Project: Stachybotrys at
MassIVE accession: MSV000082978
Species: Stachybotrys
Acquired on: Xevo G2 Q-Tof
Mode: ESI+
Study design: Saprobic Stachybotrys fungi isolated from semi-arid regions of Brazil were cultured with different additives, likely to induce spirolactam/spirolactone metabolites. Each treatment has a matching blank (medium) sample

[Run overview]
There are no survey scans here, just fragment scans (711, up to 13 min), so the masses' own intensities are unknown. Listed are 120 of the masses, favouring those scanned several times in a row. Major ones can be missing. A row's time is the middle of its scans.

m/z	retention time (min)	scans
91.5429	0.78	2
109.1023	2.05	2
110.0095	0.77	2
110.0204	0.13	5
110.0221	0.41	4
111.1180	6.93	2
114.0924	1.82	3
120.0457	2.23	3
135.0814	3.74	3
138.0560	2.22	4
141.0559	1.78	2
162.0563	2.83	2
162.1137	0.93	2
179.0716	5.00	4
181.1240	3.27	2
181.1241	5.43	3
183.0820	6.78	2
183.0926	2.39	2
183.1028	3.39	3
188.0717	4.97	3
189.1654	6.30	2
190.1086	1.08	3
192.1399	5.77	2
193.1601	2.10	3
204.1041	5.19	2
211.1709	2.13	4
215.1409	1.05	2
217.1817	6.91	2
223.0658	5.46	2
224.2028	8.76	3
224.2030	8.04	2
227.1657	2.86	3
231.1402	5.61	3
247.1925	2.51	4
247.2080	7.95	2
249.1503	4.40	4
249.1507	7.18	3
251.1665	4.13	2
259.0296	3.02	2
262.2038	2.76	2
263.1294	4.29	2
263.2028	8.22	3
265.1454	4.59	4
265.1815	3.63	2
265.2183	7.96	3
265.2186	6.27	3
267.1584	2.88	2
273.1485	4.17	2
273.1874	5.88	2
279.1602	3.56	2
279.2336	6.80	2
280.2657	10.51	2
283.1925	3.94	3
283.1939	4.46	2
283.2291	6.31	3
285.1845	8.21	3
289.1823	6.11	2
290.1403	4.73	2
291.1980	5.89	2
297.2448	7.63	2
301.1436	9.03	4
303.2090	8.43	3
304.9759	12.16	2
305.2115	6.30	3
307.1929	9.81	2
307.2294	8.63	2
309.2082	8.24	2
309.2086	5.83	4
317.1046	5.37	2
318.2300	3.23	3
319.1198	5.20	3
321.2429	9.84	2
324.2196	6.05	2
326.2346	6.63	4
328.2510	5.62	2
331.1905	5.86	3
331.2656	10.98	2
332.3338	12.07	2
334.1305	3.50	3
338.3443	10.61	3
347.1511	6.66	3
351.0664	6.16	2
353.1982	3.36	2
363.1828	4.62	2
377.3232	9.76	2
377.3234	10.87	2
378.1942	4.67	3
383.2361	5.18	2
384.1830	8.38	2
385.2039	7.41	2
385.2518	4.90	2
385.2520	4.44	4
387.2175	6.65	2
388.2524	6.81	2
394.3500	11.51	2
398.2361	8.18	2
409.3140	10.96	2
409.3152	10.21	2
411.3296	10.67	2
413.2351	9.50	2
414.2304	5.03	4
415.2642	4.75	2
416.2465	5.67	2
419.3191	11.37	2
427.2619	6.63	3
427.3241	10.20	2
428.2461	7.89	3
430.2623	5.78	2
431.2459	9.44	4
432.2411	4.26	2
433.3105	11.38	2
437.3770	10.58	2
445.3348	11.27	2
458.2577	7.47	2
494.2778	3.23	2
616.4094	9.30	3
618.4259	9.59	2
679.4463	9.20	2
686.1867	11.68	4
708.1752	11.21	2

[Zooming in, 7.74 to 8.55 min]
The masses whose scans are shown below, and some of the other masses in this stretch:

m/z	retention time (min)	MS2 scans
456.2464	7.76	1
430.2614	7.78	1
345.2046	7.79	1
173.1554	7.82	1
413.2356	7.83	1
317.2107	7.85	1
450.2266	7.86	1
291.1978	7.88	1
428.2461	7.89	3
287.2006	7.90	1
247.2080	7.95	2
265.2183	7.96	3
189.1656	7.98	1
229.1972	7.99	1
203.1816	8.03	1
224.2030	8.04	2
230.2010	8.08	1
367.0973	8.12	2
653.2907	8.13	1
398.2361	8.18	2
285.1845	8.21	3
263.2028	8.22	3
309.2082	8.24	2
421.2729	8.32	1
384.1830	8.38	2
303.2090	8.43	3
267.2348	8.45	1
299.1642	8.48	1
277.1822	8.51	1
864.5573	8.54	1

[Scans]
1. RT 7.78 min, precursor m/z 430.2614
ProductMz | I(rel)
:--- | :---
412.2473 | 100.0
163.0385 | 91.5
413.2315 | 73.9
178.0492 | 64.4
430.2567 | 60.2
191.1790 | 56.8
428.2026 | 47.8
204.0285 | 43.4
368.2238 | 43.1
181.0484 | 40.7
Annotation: Ion formula probably C25H36NO5+. (p = 0.60).
Peak formulas, by exact mass:
  m/z 430.2567 C25H36NO5+ precursor
  m/z 413.2315 C25H33O5+
  m/z 412.2473 C25H34NO4+
  m/z 368.2238 C23H30NO3+
  m/z 204.0285 C10H6NO4+
  m/z 191.1790 C14H23+
  m/z 181.0484 C9H9O4+
  m/z 178.0492 C9H8NO3+
  m/z 163.0385 C9H7O3+

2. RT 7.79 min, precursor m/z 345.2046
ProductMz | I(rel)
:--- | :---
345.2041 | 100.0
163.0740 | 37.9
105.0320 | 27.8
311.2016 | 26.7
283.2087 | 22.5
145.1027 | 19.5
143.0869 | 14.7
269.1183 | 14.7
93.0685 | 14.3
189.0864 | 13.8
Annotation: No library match. No formula scored well.

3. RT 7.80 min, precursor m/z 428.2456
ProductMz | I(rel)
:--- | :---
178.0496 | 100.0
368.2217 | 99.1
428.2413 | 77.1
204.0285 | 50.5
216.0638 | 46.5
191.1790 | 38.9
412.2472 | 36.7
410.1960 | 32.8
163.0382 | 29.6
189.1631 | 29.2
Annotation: [M+H]+ of C25H33NO5; probably Stachybomycin E, CC(=O)OC1CCC2(C)C(CCC(C)C23Cc2c(O)cc4c(c2O3)CN=C4O)C1(C)C or a near isomer. (p = 0.75). Likely class: Isoindoles and derivatives.
Peak formulas, by exact mass:
  m/z 428.2413 C25H34NO5+ precursor
  m/z 368.2217 C23H30NO3+
  m/z 216.0638 C12H10NO3+
  m/z 204.0285 C10H6NO4+
  m/z 191.1790 C14H23+
  m/z 189.1631 C14H21+
  m/z 178.0496 C9H8NO3+
  m/z 163.0382 C9H7O3+

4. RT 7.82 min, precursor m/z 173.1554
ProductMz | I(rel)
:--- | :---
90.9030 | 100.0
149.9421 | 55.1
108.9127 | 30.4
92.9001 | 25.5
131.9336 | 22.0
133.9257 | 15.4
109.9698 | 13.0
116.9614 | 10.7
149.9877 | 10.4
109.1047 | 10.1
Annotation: Ion formula probably C10H21O2+. Much of the strong signal is not assigned to this ion.

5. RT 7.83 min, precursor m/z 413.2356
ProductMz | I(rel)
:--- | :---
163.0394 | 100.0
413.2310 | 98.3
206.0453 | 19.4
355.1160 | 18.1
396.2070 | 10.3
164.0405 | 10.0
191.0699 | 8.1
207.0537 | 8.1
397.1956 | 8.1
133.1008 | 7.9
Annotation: Ion formula C25H33O5+; adduct and structure open. (p = 0.97).
Peak formulas, by exact mass:
  m/z 413.2310 C25H33O5+ precursor
  m/z 191.0699 C11H11O3+
  m/z 163.0394 C9H7O3+
  m/z 133.1008 C10H13+

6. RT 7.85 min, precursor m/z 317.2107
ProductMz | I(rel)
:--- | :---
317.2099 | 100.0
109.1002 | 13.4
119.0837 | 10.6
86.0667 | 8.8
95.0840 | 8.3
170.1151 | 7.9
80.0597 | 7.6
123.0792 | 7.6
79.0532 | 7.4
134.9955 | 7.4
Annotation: Ion formula C18H30NaO3+; adduct and structure open. Another ion of the same compound would help confirm this.

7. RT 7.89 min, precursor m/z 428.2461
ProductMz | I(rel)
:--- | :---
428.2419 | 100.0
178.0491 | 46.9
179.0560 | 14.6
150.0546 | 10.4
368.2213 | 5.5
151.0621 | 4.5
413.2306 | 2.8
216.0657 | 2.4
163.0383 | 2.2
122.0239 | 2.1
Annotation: [M+H]+ of C25H33NO5; a weak lead is Stachybomycin E, CC(=O)OC1CCC2(C)C(CCC(C)C23Cc2c(O)cc4c(c2O3)CN=C4O)C1(C)C or something close to it. (p = 0.63).
Peak formulas, by exact mass:
  m/z 428.2419 C25H34NO5+ precursor
  m/z 368.2213 C23H30NO3+
  m/z 216.0657 C12H10NO3+
  m/z 179.0560 C9H9NO3+•
  m/z 178.0491 C9H8NO3+
  m/z 163.0383 C9H7O3+
  m/z 150.0546 C8H8NO2+
  m/z 122.0239 C6H4NO2+

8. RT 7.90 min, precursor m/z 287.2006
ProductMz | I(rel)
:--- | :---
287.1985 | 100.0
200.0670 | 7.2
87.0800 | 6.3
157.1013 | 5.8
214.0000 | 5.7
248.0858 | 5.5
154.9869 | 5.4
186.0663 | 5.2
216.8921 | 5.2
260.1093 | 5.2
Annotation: Ion formula probably C17H28NaO2+. Another ion of the same compound would help confirm this.

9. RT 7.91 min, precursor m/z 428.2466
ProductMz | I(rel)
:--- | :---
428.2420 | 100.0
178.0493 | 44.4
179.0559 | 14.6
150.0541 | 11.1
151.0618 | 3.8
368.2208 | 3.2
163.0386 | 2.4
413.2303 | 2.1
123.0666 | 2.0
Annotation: [M+H]+ of C25H33NO5; a weak lead is Stachybomycin E, CC(=O)OC1CCC2(C)C(CCC(C)C23Cc2c(O)cc4c(c2O3)CN=C4O)C1(C)C or something close to it. (p = 0.64).
Peak formulas, by exact mass:
  m/z 428.2420 C25H34NO5+ precursor
  m/z 368.2208 C23H30NO3+
  m/z 178.0493 C9H8NO3+
  m/z 163.0386 C9H7O3+
  m/z 150.0541 C8H8NO2+

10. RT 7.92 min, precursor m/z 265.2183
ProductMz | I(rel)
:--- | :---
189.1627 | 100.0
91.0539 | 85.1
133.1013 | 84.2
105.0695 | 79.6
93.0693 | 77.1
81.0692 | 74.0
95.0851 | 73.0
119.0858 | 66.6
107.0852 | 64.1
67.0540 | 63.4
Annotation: Ion formula C17H29O2+; adduct and structure open. (p = 0.99).
Peak formulas, by exact mass:
  m/z 189.1627 C14H21+
  m/z 133.1013 C10H13+
  m/z 119.0858 C9H11+
  m/z 107.0852 C8H11+
  m/z 105.0695 C8H9+
  m/z 95.0851 C7H11+
  m/z 93.0693 C7H9+
  m/z 91.0539 C7H7+
  m/z 81.0692 C6H9+
  m/z 67.0540 C5H7+

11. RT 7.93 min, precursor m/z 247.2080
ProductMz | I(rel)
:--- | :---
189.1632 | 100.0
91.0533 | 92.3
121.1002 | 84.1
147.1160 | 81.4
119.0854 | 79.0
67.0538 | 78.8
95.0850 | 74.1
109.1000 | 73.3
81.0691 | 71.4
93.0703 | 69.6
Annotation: Ion formula C17H27O+; adduct and structure open. (p = 1.00).
Peak formulas, by exact mass:
  m/z 189.1632 C14H21+
  m/z 147.1160 C11H15+
  m/z 121.1002 C9H13+
  m/z 119.0854 C9H11+
  m/z 109.1000 C8H13+
  m/z 95.0850 C7H11+
  m/z 93.0703 C7H9+
  m/z 91.0533 C7H7+
  m/z 81.0691 C6H9+
  m/z 67.0538 C5H7+

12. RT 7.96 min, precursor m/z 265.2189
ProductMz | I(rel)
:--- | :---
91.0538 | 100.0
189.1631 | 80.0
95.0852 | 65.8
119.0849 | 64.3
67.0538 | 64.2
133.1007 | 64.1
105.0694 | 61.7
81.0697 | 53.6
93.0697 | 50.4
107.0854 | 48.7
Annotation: Ion formula C17H29O2+; adduct and structure open. (p = 0.99).
Peak formulas, by exact mass:
  m/z 189.1631 C14H21+
  m/z 133.1007 C10H13+
  m/z 119.0849 C9H11+
  m/z 107.0854 C8H11+
  m/z 105.0694 C8H9+
  m/z 95.0852 C7H11+
  m/z 93.0697 C7H9+
  m/z 91.0538 C7H7+
  m/z 81.0697 C6H9+
  m/z 67.0538 C5H7+

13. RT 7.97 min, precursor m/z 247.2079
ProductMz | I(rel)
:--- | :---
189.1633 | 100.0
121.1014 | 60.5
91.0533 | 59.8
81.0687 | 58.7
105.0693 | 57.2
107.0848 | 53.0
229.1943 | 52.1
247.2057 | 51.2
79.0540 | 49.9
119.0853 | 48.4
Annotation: Ion formula C17H27O+; adduct and structure open. (p = 1.00).
Peak formulas, by exact mass:
  m/z 247.2057 C17H27O+ precursor
  m/z 229.1943 C17H25+
  m/z 189.1633 C14H21+
  m/z 121.1014 C9H13+
  m/z 119.0853 C9H11+
  m/z 107.0848 C8H11+
  m/z 105.0693 C8H9+
  m/z 91.0533 C7H7+
  m/z 81.0687 C6H9+
  m/z 79.0540 C6H7+

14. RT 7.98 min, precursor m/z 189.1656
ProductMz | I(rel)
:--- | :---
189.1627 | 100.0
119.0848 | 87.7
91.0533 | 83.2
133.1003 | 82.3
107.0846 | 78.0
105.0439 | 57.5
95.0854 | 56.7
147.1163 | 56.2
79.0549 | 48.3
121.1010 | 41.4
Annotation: Ion formula C14H21+; adduct and structure open. (p = 1.00).
Peak formulas, by exact mass:
  m/z 189.1627 C14H21+ precursor
  m/z 147.1163 C11H15+
  m/z 133.1003 C10H13+
  m/z 121.1010 C9H13+
  m/z 119.0848 C9H11+
  m/z 107.0846 C8H11+
  m/z 95.0854 C7H11+
  m/z 91.0533 C7H7+
  m/z 79.0549 C6H7+

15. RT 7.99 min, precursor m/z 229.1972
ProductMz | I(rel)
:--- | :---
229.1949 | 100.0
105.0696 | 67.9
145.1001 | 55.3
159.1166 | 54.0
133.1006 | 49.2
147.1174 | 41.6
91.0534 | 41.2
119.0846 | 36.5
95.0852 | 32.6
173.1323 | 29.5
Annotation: Ion formula C17H25+; adduct and structure open. (p = 0.98).
Peak formulas, by exact mass:
  m/z 229.1949 C17H25+ precursor
  m/z 173.1323 C13H17+
  m/z 159.1166 C12H15+
  m/z 147.1174 C11H15+
  m/z 145.1001 C11H13+
  m/z 133.1006 C10H13+
  m/z 119.0846 C9H11+
  m/z 105.0696 C8H9+
  m/z 95.0852 C7H11+
  m/z 91.0534 C7H7+

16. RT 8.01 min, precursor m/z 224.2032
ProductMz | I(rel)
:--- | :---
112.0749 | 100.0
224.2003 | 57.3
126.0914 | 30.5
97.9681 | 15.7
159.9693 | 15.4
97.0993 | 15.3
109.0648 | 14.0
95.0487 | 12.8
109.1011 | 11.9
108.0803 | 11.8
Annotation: Ion C14H26NO+, likely [M+H]+ of C14H25NO; structure open. (p = 0.91).
Peak formulas, by exact mass:
  m/z 224.2003 C14H26NO+ precursor
  m/z 126.0914 C7H12NO+
  m/z 112.0749 C6H10NO+
  m/z 109.1011 C8H13+
  m/z 109.0648 C7H9O+
  m/z 108.0803 C7H10N+
  m/z 95.0487 C6H7O+

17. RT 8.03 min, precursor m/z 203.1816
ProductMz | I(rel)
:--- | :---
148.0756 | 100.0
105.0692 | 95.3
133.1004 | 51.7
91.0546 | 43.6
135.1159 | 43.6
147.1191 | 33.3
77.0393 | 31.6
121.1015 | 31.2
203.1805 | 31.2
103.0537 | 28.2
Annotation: Ion formula C15H23+; adduct and structure open. Much of the strong signal is not assigned to this ion.

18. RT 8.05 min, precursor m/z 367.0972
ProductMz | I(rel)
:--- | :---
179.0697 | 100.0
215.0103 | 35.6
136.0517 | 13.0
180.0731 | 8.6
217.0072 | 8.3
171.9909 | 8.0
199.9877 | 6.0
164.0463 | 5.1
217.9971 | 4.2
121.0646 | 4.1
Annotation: Ion C18H20ClO6+, likely [M+H]+ of C18H19ClO6; structure open. (p = 0.95). Likely class: Benzene and substituted derivatives.
Candidates for C18H19ClO6 [M+H]+, with the chance of each:
  0.13 COc1cc(C)c(C(=O)c2c(OC)cc(OC)c(Cl)c2O)c(OC)c1 (in silico)
  0.87 not listed
Peak formulas, by exact mass:
  m/z 215.0103 C9H8ClO4+
  m/z 179.0697 C10H11O3+
  m/z 136.0517 C8H8O2+•
  m/z 121.0646 C8H9O+

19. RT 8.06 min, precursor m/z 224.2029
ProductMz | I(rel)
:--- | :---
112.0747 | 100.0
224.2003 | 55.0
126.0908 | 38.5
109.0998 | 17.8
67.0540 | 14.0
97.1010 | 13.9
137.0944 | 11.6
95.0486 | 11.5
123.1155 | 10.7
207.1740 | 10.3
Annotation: Ion C14H26NO+, likely [M+H]+ of C14H25NO; structure open. (p = 0.94).
Peak formulas, by exact mass:
  m/z 224.2003 C14H26NO+ precursor
  m/z 207.1740 C14H23O+
  m/z 126.0908 C7H12NO+
  m/z 123.1155 C9H15+
  m/z 112.0747 C6H10NO+
  m/z 97.1010 C7H13+
  m/z 95.0486 C6H7O+
  m/z 67.0540 C5H7+

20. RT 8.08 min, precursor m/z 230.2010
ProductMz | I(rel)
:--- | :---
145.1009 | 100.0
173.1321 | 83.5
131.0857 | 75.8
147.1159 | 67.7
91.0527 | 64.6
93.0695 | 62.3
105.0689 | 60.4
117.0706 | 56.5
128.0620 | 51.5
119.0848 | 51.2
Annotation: Ion formula probably C17H25+. The selected precursor is its M+1 isotope peak. (p = 0.73)

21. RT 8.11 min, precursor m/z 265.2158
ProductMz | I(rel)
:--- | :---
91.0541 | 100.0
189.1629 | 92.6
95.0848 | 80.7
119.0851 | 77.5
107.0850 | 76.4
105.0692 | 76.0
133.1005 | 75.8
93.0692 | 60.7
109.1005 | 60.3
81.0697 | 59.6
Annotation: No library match. No formula scored well. Small ions: 133.1005 C10H13+, 119.0851 C9H11+, 109.1005 C8H13+, 107.0850 C8H11+, 105.0692 C8H9+, 95.0848 C7H11+, 93.0692 C7H9+, 91.0541 C7H7+, 81.0697 C6H9+. Often a marker: 91.0541 (benzyl or tropylium); isomers are possible.

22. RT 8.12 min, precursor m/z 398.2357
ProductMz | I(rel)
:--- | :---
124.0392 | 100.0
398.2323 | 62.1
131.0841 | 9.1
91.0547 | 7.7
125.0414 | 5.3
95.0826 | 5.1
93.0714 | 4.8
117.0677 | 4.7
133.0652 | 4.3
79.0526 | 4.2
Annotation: Ion formula C24H32NO4+; adduct and structure open. (p = 0.95).
Peak formulas, by exact mass:
  m/z 398.2323 C24H32NO4+ precursor
  m/z 133.0652 C9H9O+
  m/z 124.0392 C6H6NO2+
  m/z 91.0547 C7H7+

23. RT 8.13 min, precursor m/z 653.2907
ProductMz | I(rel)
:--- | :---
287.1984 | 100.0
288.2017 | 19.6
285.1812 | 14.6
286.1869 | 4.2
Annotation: Best formula C36H39F3N2O6 as [M+H]+; not identified further.

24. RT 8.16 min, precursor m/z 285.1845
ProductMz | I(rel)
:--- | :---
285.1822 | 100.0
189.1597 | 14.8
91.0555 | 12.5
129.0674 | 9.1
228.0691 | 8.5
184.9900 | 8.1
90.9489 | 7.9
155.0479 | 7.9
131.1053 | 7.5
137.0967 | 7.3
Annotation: Ion formula C17H26NaO2+; adduct and structure open. Another ion of the same compound would help confirm this.

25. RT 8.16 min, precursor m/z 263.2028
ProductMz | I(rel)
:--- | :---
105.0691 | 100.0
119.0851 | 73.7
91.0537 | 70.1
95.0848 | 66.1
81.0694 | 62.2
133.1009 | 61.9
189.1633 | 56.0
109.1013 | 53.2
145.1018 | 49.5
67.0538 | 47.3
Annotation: Ion formula C17H27O2+; adduct and structure open. (p = 1.00).
Peak formulas, by exact mass:
  m/z 189.1633 C14H21+
  m/z 145.1018 C11H13+
  m/z 133.1009 C10H13+
  m/z 119.0851 C9H11+
  m/z 109.1013 C8H13+
  m/z 105.0691 C8H9+
  m/z 95.0848 C7H11+
  m/z 91.0537 C7H7+
  m/z 81.0694 C6H9+
  m/z 67.0538 C5H7+

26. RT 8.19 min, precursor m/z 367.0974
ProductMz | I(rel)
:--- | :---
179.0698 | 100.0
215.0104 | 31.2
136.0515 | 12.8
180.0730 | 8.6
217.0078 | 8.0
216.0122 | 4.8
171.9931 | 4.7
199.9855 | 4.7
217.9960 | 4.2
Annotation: Ion C18H20ClO6+, likely [M+H]+ of C18H19ClO6; structure open. (p = 0.95).
Candidates for C18H19ClO6 [M+H]+, with the chance of each:
  0.13 COc1cc(C)c(C(=O)c2c(OC)cc(OC)c(Cl)c2O)c(OC)c1 (in silico)
  0.87 not listed
Peak formulas, by exact mass:
  m/z 215.0104 C9H8ClO4+
  m/z 179.0698 C10H11O3+
  m/z 136.0515 C8H8O2+•

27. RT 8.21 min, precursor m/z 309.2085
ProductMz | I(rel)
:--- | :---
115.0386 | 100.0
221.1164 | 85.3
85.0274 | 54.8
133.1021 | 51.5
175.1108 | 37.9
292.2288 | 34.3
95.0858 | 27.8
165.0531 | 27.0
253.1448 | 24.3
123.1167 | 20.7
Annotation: Ion C18H29O4+, likely [M+H]+ of C18H28O4; structure open. (p = 0.84).
Peak formulas, by exact mass:
  m/z 221.1164 C13H17O3+
  m/z 175.1108 C12H15O+
  m/z 165.0531 C9H9O3+
  m/z 123.1167 C9H15+
  m/z 115.0386 C5H7O3+
  m/z 95.0858 C7H11+
  m/z 85.0274 C4H5O2+

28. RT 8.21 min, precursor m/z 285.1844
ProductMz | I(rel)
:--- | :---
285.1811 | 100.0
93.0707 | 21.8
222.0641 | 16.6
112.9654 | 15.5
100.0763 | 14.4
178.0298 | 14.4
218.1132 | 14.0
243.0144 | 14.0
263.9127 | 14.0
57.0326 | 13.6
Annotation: Ion formula C17H26NaO2+; adduct and structure open. Another ion of the same compound would help confirm this.

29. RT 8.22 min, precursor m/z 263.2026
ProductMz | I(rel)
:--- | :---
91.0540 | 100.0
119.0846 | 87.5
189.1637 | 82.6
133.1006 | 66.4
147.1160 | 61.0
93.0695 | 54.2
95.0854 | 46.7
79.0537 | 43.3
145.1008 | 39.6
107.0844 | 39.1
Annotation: Ion formula C17H27O2+; adduct and structure open. (p = 1.00).
Peak formulas, by exact mass:
  m/z 189.1637 C14H21+
  m/z 147.1160 C11H15+
  m/z 145.1008 C11H13+
  m/z 133.1006 C10H13+
  m/z 119.0846 C9H11+
  m/z 107.0844 C8H11+
  m/z 95.0854 C7H11+
  m/z 93.0695 C7H9+
  m/z 91.0540 C7H7+
  m/z 79.0537 C6H7+

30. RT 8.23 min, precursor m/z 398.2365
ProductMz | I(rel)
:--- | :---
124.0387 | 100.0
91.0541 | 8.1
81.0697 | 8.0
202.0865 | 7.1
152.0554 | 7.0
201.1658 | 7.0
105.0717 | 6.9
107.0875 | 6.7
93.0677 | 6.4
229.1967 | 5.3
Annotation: Ion formula C24H32NO4+; adduct and structure open. (p = 0.98).
Peak formulas, by exact mass:
  m/z 202.0865 C12H12NO2+
  m/z 124.0387 C6H6NO2+
  m/z 91.0541 C7H7+
  m/z 81.0697 C6H9+

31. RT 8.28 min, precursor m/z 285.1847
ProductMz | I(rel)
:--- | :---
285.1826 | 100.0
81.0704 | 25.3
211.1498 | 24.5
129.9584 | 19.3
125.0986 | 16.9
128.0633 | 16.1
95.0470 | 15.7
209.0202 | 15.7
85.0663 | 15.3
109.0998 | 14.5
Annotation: Ion formula probably C17H26NaO2+.

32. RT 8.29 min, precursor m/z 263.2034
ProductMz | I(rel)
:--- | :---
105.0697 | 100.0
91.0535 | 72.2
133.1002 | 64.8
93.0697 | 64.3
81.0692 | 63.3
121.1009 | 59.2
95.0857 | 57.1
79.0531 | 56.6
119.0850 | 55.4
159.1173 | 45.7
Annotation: Ion formula C17H27O2+; adduct and structure open. (p = 1.00).
Peak formulas, by exact mass:
  m/z 159.1173 C12H15+
  m/z 133.1002 C10H13+
  m/z 121.1009 C9H13+
  m/z 119.0850 C9H11+
  m/z 105.0697 C8H9+
  m/z 95.0857 C7H11+
  m/z 93.0697 C7H9+
  m/z 91.0535 C7H7+
  m/z 81.0692 C6H9+
  m/z 79.0531 C6H7+

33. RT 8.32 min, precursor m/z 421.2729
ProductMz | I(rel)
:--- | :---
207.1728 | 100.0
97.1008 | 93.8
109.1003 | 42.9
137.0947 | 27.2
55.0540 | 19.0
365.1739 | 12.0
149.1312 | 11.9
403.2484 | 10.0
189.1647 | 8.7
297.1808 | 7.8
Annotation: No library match. Ranked ion formulas (unconfirmed): C23H37N2O5+ 0.22. Small ions: 109.1003 C8H13+, 97.1008 C7H13+, 55.0540 C4H7+.

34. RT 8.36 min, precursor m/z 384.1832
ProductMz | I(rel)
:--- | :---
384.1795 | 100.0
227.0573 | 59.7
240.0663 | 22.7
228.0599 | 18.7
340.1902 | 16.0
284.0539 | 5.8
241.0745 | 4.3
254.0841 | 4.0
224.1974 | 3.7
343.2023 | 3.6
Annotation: Ion formula probably C22H26NO5+. (p = 0.78).
Peak formulas, by exact mass:
  m/z 384.1795 C22H26NO5+ precursor
  m/z 340.1902 C21H26NO3+
  m/z 284.0539 C15H10NO5+
  m/z 240.0663 C14H10NO3+
  m/z 227.0573 C13H9NO3+•

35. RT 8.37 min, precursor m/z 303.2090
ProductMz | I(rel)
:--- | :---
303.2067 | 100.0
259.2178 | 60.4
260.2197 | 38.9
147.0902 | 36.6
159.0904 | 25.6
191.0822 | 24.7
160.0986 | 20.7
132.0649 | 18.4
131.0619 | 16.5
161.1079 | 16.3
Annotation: Ion formula probably C18H27N2O2+. (p = 0.60).
Candidates for C18H26N2O2 [M+H]+, with the chance of each:
  0.20 2-decan-3-ylpyrrolo[3,2-b]pyridine-1-carboxylic acid, CCCCCCCC(CC)c1cc2ncccc2n1C(=O)O
  0.80 not listed
Peak formulas, by exact mass:
  m/z 303.2067 C18H27N2O2+ precursor
  m/z 259.2178 C17H27N2+
  m/z 191.0822 C10H11N2O2+
  m/z 161.1079 C10H13N2+
  m/z 160.0986 C10H12N2+•
  m/z 159.0904 C10H11N2+

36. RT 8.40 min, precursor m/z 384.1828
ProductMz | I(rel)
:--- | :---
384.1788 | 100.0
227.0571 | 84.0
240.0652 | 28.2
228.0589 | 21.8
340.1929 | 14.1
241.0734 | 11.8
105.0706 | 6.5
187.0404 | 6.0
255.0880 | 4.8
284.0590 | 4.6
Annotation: Ion formula probably C22H26NO5+. This scan alone may not settle the call. (p = 0.75).
Peak formulas, by exact mass:
  m/z 384.1788 C22H26NO5+ precursor
  m/z 241.0734 C14H11NO3+•
  m/z 240.0652 C14H10NO3+
  m/z 227.0571 C13H9NO3+•
  m/z 105.0706 C8H9+

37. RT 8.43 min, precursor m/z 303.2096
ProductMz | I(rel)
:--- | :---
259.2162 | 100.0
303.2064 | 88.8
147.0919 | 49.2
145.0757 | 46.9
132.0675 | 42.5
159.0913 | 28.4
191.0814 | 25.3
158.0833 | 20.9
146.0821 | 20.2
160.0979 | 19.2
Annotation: Ion C18H27N2O2+, likely [M+H]+ of C18H26N2O2; structure open. (p = 0.83).
Peak formulas, by exact mass:
  m/z 303.2064 C18H27N2O2+ precursor
  m/z 259.2162 C17H27N2+
  m/z 191.0814 C10H11N2O2+
  m/z 159.0913 C10H11N2+
  m/z 158.0833 C10H10N2+•
  m/z 147.0919 C9H11N2+
  m/z 145.0757 C9H9N2+
  m/z 132.0675 C8H8N2+•

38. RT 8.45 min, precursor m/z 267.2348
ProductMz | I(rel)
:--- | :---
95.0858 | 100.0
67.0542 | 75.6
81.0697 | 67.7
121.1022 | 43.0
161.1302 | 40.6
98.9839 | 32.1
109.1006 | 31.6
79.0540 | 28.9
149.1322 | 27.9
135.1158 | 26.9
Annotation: Ion formula C17H31O2+; adduct and structure open. (p = 0.99).
Peak formulas, by exact mass:
  m/z 149.1322 C11H17+
  m/z 135.1158 C10H15+
  m/z 109.1006 C8H13+
  m/z 95.0858 C7H11+
  m/z 81.0697 C6H9+
  m/z 79.0540 C6H7+
  m/z 67.0542 C5H7+

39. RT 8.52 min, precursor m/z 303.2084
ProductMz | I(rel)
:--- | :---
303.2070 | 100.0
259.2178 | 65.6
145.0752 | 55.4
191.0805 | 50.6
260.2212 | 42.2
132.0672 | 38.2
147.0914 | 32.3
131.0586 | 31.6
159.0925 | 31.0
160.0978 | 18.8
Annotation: Ion formula probably C18H27N2O2+. This scan alone may not settle the call. (p = 0.86).
Peak formulas, by exact mass:
  m/z 303.2070 C18H27N2O2+ precursor
  m/z 259.2178 C17H27N2+
  m/z 191.0805 C10H11N2O2+
  m/z 147.0914 C9H11N2+
  m/z 145.0752 C9H9N2+
  m/z 132.0672 C8H8N2+•

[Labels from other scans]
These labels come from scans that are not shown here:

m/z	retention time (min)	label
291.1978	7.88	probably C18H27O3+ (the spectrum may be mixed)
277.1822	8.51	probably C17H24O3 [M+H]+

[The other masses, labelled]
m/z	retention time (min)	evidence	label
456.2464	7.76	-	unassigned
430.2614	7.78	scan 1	tentatively C25H36NO5+
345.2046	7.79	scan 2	unassigned
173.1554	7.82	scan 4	tentatively C10H21O2+ (the spectrum may be mixed)
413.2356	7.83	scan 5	C25H33O5+
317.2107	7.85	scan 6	probably C18H30NaO3+
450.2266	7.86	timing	probably [M+Na]+ of the molecule that gives 428.2461 (likely Stachybomycin E or an isomer)
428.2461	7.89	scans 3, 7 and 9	likely Stachybomycin E or an isomer, C25H33NO5 [M+H]+
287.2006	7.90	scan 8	tentatively C17H28NaO2+
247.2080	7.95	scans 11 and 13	C17H27O+
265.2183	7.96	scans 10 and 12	C17H29O2+
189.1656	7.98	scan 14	C14H21+
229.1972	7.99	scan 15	C17H25+
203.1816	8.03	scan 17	probably C15H23+ (the spectrum may be mixed)
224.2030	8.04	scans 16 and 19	probably C14H25NO [M+H]+
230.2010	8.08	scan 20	perhaps an isotope peak of C17H25+
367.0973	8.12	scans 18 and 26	probably C18H19ClO6 [M+H]+
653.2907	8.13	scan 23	probably C36H39F3N2O6 [M+H]+
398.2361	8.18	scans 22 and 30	C24H32NO4+
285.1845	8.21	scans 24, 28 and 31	probably C17H26NaO2+
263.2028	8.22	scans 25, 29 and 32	C17H27O2+
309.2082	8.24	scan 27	probably C18H28O4 [M+H]+
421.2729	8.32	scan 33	unassigned
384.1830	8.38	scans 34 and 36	tentatively C22H26NO5+
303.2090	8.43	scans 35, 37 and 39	probably C18H26N2O2 [M+H]+
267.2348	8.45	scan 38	C17H31O2+
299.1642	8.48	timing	probably [M+Na]+ of the molecule that gives 277.1822 (C17H24O3)
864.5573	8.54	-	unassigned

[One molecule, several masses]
- At 7.89 min, 2 masses probably come from one molecule, likely Stachybomycin E or an isomer (C25H33NO5): 428.2461 [M+H]+ and 450.2266 [M+Na]+.
- At 8.51 min, 2 masses probably come from one molecule, C17H24O3: 277.1822 [M+H]+ and 299.1642 [M+Na]+.